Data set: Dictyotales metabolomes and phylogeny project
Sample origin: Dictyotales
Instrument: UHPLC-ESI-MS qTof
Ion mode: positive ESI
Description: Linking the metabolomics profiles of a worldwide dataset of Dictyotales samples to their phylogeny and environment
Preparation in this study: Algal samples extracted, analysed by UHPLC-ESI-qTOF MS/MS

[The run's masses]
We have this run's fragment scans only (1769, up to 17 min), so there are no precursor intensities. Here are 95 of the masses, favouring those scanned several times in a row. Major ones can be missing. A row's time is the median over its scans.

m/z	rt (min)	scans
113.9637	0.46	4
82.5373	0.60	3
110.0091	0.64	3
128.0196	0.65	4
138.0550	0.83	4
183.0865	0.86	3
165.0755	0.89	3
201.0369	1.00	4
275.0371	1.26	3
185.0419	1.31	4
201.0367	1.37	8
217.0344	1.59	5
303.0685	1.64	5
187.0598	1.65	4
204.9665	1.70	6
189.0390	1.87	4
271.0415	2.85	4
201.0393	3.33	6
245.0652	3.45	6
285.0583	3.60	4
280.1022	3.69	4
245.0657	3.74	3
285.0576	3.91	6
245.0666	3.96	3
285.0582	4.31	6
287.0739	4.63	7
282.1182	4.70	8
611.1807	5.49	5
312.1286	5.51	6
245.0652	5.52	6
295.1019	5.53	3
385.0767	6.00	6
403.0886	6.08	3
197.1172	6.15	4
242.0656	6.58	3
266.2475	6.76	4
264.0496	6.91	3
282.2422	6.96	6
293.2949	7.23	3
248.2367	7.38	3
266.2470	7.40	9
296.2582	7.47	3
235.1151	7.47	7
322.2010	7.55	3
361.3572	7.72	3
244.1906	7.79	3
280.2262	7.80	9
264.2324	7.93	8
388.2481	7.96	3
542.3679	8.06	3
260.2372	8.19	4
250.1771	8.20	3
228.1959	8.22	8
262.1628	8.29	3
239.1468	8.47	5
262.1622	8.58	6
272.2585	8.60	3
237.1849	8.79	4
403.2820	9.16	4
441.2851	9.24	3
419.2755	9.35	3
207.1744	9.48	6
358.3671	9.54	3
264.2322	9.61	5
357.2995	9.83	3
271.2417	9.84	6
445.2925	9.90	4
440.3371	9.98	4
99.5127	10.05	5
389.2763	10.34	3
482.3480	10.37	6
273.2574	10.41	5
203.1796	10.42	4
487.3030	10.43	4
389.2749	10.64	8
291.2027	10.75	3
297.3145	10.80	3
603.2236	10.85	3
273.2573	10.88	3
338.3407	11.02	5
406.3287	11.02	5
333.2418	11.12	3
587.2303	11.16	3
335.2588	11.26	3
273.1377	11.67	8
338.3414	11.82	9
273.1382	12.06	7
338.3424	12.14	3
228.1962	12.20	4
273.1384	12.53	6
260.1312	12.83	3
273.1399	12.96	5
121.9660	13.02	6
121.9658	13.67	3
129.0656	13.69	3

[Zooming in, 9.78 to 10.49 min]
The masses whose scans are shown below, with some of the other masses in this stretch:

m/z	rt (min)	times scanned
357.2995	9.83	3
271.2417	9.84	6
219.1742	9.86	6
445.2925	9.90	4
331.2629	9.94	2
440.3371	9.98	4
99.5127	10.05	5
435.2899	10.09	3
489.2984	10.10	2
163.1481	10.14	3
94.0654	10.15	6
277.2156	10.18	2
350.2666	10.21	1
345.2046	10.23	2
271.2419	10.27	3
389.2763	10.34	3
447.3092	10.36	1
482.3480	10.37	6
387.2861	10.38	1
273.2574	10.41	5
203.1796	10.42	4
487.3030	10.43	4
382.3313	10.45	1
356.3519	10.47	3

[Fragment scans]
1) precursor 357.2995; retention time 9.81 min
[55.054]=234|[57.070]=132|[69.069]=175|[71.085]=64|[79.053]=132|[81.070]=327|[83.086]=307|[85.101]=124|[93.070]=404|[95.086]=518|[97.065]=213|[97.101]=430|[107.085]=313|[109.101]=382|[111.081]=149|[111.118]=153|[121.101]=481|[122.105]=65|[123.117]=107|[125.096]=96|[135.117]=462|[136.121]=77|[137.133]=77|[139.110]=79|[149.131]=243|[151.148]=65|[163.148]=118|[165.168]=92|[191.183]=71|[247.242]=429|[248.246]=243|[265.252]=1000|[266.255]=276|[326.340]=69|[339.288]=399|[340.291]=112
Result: C21H40O4, seen as [M+H]+: MG 18:1. Class: monoacylglycerol.
Assigned peaks:
55.054 = C4H7+
57.070 = C4H9+
69.069 = C5H9+
71.085 = C5H11+
79.053 = C6H7+
81.070 = C6H9+
83.086 = C6H11+
85.101 = C6H13+
93.070 = C7H9+
95.086 = C7H11+
97.065 = C6H9O+
97.101 = C7H13+
107.085 = C8H11+
109.101 = C8H13+
111.081 = C7H11O+
121.101 = C9H13+
123.117 = C9H15+
125.096 = C8H13O+
135.117 = C10H15+
137.133 = C10H17+
149.131 = C11H17+
151.148 = C11H19+
163.148 = C12H19+
247.242 = C18H31+
265.252 = C18H33O+ (loss of C3H8O3)
339.288 = C21H39O3+ (loss of H2O)

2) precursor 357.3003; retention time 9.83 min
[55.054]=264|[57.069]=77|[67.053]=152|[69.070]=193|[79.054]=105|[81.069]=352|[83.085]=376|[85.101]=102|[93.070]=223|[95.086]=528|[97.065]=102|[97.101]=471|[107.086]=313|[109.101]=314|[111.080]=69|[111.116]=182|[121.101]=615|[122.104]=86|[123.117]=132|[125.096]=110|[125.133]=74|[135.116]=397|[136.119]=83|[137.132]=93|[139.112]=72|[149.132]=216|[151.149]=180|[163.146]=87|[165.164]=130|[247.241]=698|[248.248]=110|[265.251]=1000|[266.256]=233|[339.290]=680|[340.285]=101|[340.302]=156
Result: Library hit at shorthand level: MG 18:1 | C21H40O4 | [M+H]+. (monoacylglycerol).
Assigned peaks:
55.054 = C4H7+
57.069 = C4H9+
67.053 = C5H7+
69.070 = C5H9+
79.054 = C6H7+
81.069 = C6H9+
83.085 = C6H11+
85.101 = C6H13+
93.070 = C7H9+
95.086 = C7H11+
97.065 = C6H9O+
97.101 = C7H13+
107.086 = C8H11+
109.101 = C8H13+
111.080 = C7H11O+
111.116 = C8H15+
121.101 = C9H13+
123.117 = C9H15+
125.096 = C8H13O+
125.133 = C9H17+
135.116 = C10H15+
137.132 = C10H17+
139.112 = C9H15O+
149.132 = C11H17+
165.164 = C12H21+
247.241 = C18H31+
265.251 = C18H33O+ (loss of C3H8O3)
339.290 = C21H39O3+ (loss of H2O)

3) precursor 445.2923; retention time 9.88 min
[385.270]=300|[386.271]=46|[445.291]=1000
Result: Likely formula C25H42O5 ([M+Na]+, ion C25H42NaO5+).
Assigned peaks:
385.270 = C23H38NaO3+ (loss of C2H4O2)
445.291 = C25H42NaO5+ (precursor)

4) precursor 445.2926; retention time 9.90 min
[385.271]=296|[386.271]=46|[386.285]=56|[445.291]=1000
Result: Likely formula C25H42O5 ([M+Na]+, ion C25H42NaO5+).
Assigned peaks:
385.271 = C23H38NaO3+ (loss of C2H4O2)
445.291 = C25H42NaO5+ (precursor)

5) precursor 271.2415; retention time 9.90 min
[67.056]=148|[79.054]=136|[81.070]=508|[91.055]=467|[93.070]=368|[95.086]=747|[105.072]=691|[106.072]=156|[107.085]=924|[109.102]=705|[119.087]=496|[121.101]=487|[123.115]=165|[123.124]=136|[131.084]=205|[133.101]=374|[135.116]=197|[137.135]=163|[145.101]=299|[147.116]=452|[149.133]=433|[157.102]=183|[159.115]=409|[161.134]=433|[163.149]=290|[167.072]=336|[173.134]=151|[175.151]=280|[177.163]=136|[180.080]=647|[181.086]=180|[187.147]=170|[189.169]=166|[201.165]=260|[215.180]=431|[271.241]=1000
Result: The ion is C20H31+.
Assigned peaks:
79.054 = C6H7+
81.070 = C6H9+
91.055 = C7H7+
93.070 = C7H9+
95.086 = C7H11+
107.085 = C8H11+
109.102 = C8H13+
121.101 = C9H13+
131.084 = C10H11+
133.101 = C10H13+
135.116 = C10H15+
145.101 = C11H13+
147.116 = C11H15+
149.133 = C11H17+
157.102 = C12H13+
177.163 = C13H21+ (loss of C7H10)
187.147 = C14H19+ (loss of C6H12)
215.180 = C16H23+ (loss of C4H8)
271.241 = C20H31+ (precursor)

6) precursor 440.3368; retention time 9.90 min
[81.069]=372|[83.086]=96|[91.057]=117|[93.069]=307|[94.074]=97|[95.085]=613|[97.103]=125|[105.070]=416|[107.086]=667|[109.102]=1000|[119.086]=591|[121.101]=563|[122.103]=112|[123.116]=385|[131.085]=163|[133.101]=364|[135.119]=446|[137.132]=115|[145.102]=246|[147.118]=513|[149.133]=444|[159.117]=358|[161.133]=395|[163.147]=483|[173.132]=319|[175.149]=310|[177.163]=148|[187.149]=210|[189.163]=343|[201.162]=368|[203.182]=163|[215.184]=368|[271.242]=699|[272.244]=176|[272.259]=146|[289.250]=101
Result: Comes out with scan 3, and together they fit one molecule, C25H42O5, as [M+Na]+ there and [M+NH4]+ here. That would make the ion C25H46NO5+.
Assigned peaks:
81.069 = C6H9+
83.086 = C6H11+
93.069 = C7H9+
95.085 = C7H11+
105.070 = C8H9+
107.086 = C8H11+
109.102 = C8H13+
119.086 = C9H11+
121.101 = C9H13+
123.116 = C9H15+
131.085 = C10H11+
133.101 = C10H13+
137.132 = C10H17+
145.102 = C11H13+
149.133 = C11H17+
159.117 = C12H15+
161.133 = C12H17+
163.147 = C12H19+
173.132 = C13H17+
177.163 = C13H21+
189.163 = C14H21+
201.162 = C15H21+
272.259 = C16H34NO2+

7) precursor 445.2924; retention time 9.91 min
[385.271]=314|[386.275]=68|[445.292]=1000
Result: Likely formula C25H42O5 ([M+Na]+, ion C25H42NaO5+).
Assigned peaks:
385.271 = C23H38NaO3+ (loss of C2H4O2)
445.292 = C25H42NaO5+ (precursor)

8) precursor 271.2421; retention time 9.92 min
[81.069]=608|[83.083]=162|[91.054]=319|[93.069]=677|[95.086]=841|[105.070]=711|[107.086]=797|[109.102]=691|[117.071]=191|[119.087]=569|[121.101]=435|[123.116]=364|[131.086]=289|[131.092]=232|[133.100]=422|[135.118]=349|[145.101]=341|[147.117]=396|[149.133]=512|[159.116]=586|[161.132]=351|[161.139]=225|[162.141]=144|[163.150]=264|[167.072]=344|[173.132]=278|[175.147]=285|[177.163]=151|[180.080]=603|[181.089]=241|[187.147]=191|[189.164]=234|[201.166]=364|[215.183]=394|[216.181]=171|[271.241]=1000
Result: The ion is C20H31+.
Assigned peaks:
81.069 = C6H9+
91.054 = C7H7+
93.069 = C7H9+
95.086 = C7H11+
105.070 = C8H9+
107.086 = C8H11+
109.102 = C8H13+
121.101 = C9H13+
123.116 = C9H15+
131.086 = C10H11+
133.100 = C10H13+
145.101 = C11H13+
147.117 = C11H15+
149.133 = C11H17+
159.116 = C12H15+
161.132 = C12H17+
173.132 = C13H17+ (loss of C7H14)
175.147 = C13H19+ (loss of C7H12)
177.163 = C13H21+ (loss of C7H10)
187.147 = C14H19+ (loss of C6H12)
189.164 = C14H21+ (loss of C6H10)
271.241 = C20H31+ (precursor)

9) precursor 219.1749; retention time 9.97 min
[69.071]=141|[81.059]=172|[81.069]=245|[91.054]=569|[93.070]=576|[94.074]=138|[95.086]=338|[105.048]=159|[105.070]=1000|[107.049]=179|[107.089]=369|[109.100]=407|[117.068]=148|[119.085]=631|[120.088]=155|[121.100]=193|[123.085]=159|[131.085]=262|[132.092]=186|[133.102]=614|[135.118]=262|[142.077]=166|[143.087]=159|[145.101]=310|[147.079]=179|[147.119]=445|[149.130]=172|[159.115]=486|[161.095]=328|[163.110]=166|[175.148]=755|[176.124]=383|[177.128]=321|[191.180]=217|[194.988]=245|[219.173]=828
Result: The ion is C15H23O+.
Assigned peaks:
81.069 = C6H9+
91.054 = C7H7+
93.070 = C7H9+
95.086 = C7H11+
105.070 = C8H9+
107.049 = C7H7O+
109.100 = C8H13+
119.085 = C9H11+
121.100 = C9H13+ (loss of C6H10O)
131.085 = C10H11+ (loss of C5H12O)
132.092 = C10H12+•
133.102 = C10H13+ (loss of C5H10O)
145.101 = C11H13+ (loss of C4H10O)
147.079 = C10H11O+ (loss of C5H12)
161.095 = C11H13O+ (loss of C4H10)
175.148 = C13H19+ (loss of C2H4O)
219.173 = C15H23O+ (precursor)

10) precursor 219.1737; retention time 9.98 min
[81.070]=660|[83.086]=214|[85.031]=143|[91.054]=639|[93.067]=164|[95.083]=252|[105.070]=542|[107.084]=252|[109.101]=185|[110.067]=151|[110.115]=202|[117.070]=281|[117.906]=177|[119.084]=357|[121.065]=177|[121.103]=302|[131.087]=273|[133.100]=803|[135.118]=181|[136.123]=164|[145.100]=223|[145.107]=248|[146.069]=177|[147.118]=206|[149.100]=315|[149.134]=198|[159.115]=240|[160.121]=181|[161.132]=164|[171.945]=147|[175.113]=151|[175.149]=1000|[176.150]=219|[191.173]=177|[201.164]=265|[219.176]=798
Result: Losses from the precursor: H2O to 201.164. Tentative formulas, best first: C15H23O+, score 0.93. If C15H23O+: fragments: 201.164 C15H21+, 175.149 C13H19+, 161.132 C12H17+, 133.100 C10H13+, 121.065 C8H9O+, 119.084 C9H11+, 117.070 C9H9+, 109.101 C8H13+, 107.084 C8H11+, 105.070 C8H9+, 91.054 C7H7+, 83.086 C6H11+, 81.070 C6H9+. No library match.

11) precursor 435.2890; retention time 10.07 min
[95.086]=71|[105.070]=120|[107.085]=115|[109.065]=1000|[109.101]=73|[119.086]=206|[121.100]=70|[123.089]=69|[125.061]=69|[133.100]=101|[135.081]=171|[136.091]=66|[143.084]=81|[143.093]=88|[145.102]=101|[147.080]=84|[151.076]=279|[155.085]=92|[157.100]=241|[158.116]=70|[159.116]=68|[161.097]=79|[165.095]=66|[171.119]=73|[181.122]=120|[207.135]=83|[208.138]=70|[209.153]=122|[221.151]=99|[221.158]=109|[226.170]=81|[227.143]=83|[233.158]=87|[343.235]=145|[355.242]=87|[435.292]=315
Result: Tentative composition C29H39O3+.
Assigned peaks:
95.086 = C7H11+
105.070 = C8H9+
107.085 = C8H11+
109.065 = C7H9O+
109.101 = C8H13+
119.086 = C9H11+
121.100 = C9H13+
133.100 = C10H13+
135.081 = C9H11O+
145.102 = C11H13+
147.080 = C10H11O+
151.076 = C9H11O2+
155.085 = C12H11+
157.100 = C12H13+
159.116 = C12H15+
181.122 = C11H17O2+
209.153 = C13H21O2+
227.143 = C16H19O+
355.242 = C27H31+
435.292 = C29H39O3+ (precursor)

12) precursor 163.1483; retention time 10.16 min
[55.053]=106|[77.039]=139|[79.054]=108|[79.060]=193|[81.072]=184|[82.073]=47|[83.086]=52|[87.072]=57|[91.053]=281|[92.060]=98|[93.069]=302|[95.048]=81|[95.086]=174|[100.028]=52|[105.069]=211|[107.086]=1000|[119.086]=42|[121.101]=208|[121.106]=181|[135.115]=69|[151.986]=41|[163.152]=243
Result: The ion is C12H19+.
Assigned peaks:
77.039 = C6H5+ (loss of C6H14)
79.054 = C6H7+ (loss of C6H12)
83.086 = C6H11+ (loss of C6H8)
91.053 = C7H7+ (loss of C5H12)
93.069 = C7H9+ (loss of C5H10)
95.086 = C7H11+ (loss of C5H8)
105.069 = C8H9+ (loss of C4H10)
107.086 = C8H11+ (loss of C4H8)
119.086 = C9H11+ (loss of C3H8)
121.101 = C9H13+ (loss of C3H6)

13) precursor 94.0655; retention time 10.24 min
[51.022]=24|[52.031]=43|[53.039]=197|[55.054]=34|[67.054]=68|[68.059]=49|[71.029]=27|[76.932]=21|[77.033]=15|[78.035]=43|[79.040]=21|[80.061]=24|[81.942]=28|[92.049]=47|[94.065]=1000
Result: The ion is C6H8N+.
Assigned peaks:
53.039 = C4H5+ (loss of C2H3N)
55.054 = C4H7+ (loss of C2HN)
67.054 = C5H7+ (loss of HCN)
78.035 = C5H4N+ (loss of CH4)
94.065 = C6H8N+ (precursor)

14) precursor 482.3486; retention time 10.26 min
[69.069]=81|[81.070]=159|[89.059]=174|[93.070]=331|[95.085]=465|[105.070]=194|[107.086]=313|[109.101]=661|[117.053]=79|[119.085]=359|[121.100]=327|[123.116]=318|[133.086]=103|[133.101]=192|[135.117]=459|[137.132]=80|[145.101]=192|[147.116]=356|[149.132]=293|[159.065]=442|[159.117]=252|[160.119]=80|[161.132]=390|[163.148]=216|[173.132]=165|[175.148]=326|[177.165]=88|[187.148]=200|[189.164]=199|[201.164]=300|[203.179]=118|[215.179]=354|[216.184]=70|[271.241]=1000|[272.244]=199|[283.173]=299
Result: Likely formula C27H44O6 ([M+NH4]+, ion C27H48NO6+).
Assigned peaks:
69.069 = C5H9+
81.070 = C6H9+
93.070 = C7H9+
95.085 = C7H11+
105.070 = C8H9+
107.086 = C8H11+
109.101 = C8H13+
117.053 = C5H9O3+
119.085 = C9H11+
121.100 = C9H13+
123.116 = C9H15+
133.101 = C10H13+
135.117 = C10H15+
137.132 = C10H17+
145.101 = C11H13+
147.116 = C11H15+
149.132 = C11H17+
159.065 = C7H11O4+
159.117 = C12H15+
161.132 = C12H17+
163.148 = C12H19+
173.132 = C13H17+
175.148 = C13H19+
187.148 = C14H19+
189.164 = C14H21+
201.164 = C15H21+
203.179 = C15H23+
215.179 = C16H23+
271.241 = C20H31+

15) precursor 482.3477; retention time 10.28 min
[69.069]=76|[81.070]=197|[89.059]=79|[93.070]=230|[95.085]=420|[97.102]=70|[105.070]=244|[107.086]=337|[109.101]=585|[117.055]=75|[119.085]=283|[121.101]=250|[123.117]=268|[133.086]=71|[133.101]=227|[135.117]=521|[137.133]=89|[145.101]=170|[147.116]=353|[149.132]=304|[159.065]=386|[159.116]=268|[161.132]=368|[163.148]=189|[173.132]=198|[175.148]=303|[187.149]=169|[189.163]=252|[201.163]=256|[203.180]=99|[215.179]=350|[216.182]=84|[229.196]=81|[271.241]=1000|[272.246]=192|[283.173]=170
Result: Likely formula C27H44O6 ([M+NH4]+, ion C27H48NO6+). Class: Prenol lipids.
Assigned peaks:
69.069 = C5H9+
81.070 = C6H9+
93.070 = C7H9+
95.085 = C7H11+
97.102 = C7H13+
105.070 = C8H9+
107.086 = C8H11+
109.101 = C8H13+
117.055 = C5H9O3+
119.085 = C9H11+
121.101 = C9H13+
123.117 = C9H15+
133.101 = C10H13+
135.117 = C10H15+
137.133 = C10H17+
145.101 = C11H13+
147.116 = C11H15+
149.132 = C11H17+
159.065 = C7H11O4+
159.116 = C12H15+
161.132 = C12H17+
163.148 = C12H19+
173.132 = C13H17+
175.148 = C13H19+
189.163 = C14H21+
201.163 = C15H21+
203.180 = C15H23+
215.179 = C16H23+
229.196 = C17H25+
271.241 = C20H31+

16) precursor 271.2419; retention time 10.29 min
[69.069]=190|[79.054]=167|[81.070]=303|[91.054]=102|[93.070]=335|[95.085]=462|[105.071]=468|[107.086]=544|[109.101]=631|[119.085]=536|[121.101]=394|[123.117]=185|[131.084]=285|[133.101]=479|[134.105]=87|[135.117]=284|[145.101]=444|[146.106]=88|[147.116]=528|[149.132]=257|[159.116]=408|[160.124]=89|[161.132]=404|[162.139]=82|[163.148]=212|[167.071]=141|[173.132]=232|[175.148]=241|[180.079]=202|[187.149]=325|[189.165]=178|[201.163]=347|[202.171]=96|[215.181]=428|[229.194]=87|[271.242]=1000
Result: The ion is C20H31+.
Assigned peaks:
69.069 = C5H9+
79.054 = C6H7+
81.070 = C6H9+
91.054 = C7H7+
93.070 = C7H9+
95.085 = C7H11+
107.086 = C8H11+
109.101 = C8H13+
119.085 = C9H11+
121.101 = C9H13+
123.117 = C9H15+
131.084 = C10H11+
133.101 = C10H13+
135.117 = C10H15+
145.101 = C11H13+
147.116 = C11H15+
149.132 = C11H17+
159.116 = C12H15+
160.124 = C12H16+•
161.132 = C12H17+
163.148 = C12H19+
173.132 = C13H17+ (loss of C7H14)
175.148 = C13H19+ (loss of C7H12)
187.149 = C14H19+ (loss of C6H12)
201.163 = C15H21+ (loss of C5H10)
202.171 = C15H22+•
229.194 = C17H25+ (loss of C3H6)
271.242 = C20H31+ (precursor)

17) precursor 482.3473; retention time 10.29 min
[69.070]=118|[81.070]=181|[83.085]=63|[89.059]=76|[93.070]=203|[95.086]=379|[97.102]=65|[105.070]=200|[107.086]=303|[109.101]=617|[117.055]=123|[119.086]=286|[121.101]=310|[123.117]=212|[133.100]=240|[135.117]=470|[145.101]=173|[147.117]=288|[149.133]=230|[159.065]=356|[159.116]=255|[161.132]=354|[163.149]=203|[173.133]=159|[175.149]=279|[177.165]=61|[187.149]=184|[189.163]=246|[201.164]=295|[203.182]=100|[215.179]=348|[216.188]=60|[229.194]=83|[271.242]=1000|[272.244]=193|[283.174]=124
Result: Likely formula C27H44O6 ([M+NH4]+, ion C27H48NO6+).
Assigned peaks:
69.070 = C5H9+
81.070 = C6H9+
83.085 = C6H11+
93.070 = C7H9+
95.086 = C7H11+
97.102 = C7H13+
105.070 = C8H9+
107.086 = C8H11+
109.101 = C8H13+
117.055 = C5H9O3+
119.086 = C9H11+
121.101 = C9H13+
123.117 = C9H15+
133.100 = C10H13+
135.117 = C10H15+
145.101 = C11H13+
147.117 = C11H15+
149.133 = C11H17+
159.065 = C7H11O4+
159.116 = C12H15+
161.132 = C12H17+
173.133 = C13H17+
175.149 = C13H19+
189.163 = C14H21+
201.164 = C15H21+
215.179 = C16H23+
229.194 = C17H25+
271.242 = C20H31+

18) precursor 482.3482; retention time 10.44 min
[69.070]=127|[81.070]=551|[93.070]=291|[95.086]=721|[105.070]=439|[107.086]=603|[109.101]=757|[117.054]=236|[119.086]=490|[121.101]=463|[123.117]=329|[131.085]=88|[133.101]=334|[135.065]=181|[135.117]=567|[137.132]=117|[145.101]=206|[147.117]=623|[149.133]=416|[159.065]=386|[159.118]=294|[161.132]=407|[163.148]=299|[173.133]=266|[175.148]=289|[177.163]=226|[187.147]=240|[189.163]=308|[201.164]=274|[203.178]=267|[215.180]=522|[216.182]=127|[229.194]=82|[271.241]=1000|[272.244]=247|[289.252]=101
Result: Likely formula C27H44O6 ([M+NH4]+, ion C27H48NO6+). Class: Prenol lipids.
Assigned peaks:
69.070 = C5H9+
81.070 = C6H9+
93.070 = C7H9+
95.086 = C7H11+
105.070 = C8H9+
107.086 = C8H11+
109.101 = C8H13+
117.054 = C5H9O3+
119.086 = C9H11+
121.101 = C9H13+
123.117 = C9H15+
131.085 = C10H11+
133.101 = C10H13+
135.065 = C5H11O4+
135.117 = C10H15+
137.132 = C10H17+
145.101 = C11H13+
147.117 = C11H15+
149.133 = C11H17+
159.065 = C7H11O4+
161.132 = C12H17+
163.148 = C12H19+
173.133 = C13H17+
175.148 = C13H19+
177.163 = C13H21+
187.147 = C14H19+
189.163 = C14H21+
201.164 = C15H21+
203.178 = C15H23+
215.180 = C16H23+
229.194 = C17H25+
271.241 = C20H31+
289.252 = C20H33O+

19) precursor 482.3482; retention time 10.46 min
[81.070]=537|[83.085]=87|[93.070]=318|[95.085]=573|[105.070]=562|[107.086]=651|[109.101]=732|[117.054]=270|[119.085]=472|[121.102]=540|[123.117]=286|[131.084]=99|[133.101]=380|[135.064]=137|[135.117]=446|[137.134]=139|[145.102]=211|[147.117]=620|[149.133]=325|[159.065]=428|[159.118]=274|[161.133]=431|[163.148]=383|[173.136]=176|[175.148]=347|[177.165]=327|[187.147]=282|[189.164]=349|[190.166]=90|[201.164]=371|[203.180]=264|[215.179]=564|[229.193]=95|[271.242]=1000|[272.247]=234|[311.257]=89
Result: Likely formula C27H44O6 ([M+NH4]+, ion C27H48NO6+). Class: Prenol lipids.
Assigned peaks:
81.070 = C6H9+
83.085 = C6H11+
93.070 = C7H9+
95.085 = C7H11+
105.070 = C8H9+
107.086 = C8H11+
109.101 = C8H13+
117.054 = C5H9O3+
119.085 = C9H11+
121.102 = C9H13+
123.117 = C9H15+
131.084 = C10H11+
133.101 = C10H13+
135.064 = C5H11O4+
135.117 = C10H15+
145.102 = C11H13+
147.117 = C11H15+
149.133 = C11H17+
159.065 = C7H11O4+
163.148 = C12H19+
175.148 = C13H19+
187.147 = C14H19+
189.164 = C14H21+
201.164 = C15H21+
203.180 = C15H23+
215.179 = C16H23+
229.193 = C17H25+
271.242 = C20H31+
311.257 = C19H35O3+

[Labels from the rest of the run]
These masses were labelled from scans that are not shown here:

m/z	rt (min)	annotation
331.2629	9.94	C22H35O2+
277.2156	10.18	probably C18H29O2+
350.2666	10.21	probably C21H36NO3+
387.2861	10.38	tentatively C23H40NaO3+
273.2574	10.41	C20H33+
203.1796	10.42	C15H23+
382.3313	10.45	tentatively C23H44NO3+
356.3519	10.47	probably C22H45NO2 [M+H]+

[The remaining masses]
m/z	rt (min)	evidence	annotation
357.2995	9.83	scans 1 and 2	putatively MG 18:1, C21H40O4 [M+H]+
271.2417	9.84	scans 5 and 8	C20H31+
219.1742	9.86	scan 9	C15H23O+
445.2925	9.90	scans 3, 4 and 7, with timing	probably [M+Na]+ of the molecule that gives 440.3371 (C25H42O5)
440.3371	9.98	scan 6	probably C25H42O5 [M+NH4]+
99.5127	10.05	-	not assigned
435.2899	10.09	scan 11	tentatively C29H39O3+
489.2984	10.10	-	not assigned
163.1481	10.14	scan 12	C12H19+
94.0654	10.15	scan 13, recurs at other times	C6H8N+ (perhaps background, or a peak's tail)
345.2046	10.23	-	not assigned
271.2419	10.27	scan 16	C20H31+
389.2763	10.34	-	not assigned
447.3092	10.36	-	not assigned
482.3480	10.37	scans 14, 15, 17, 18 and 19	probably C27H44O6 [M+NH4]+
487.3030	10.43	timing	probably [M+Na]+ of the molecule that gives 482.3480 (C27H44O6)

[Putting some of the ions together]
- At 9.98 min, 2 masses probably come from one molecule, C25H42O5: 440.3371 [M+NH4]+ and 445.2925 [M+Na]+.
- At 10.37 min, 2 masses probably come from one molecule, C27H44O6: 482.3480 [M+NH4]+ and 487.3030 [M+Na]+.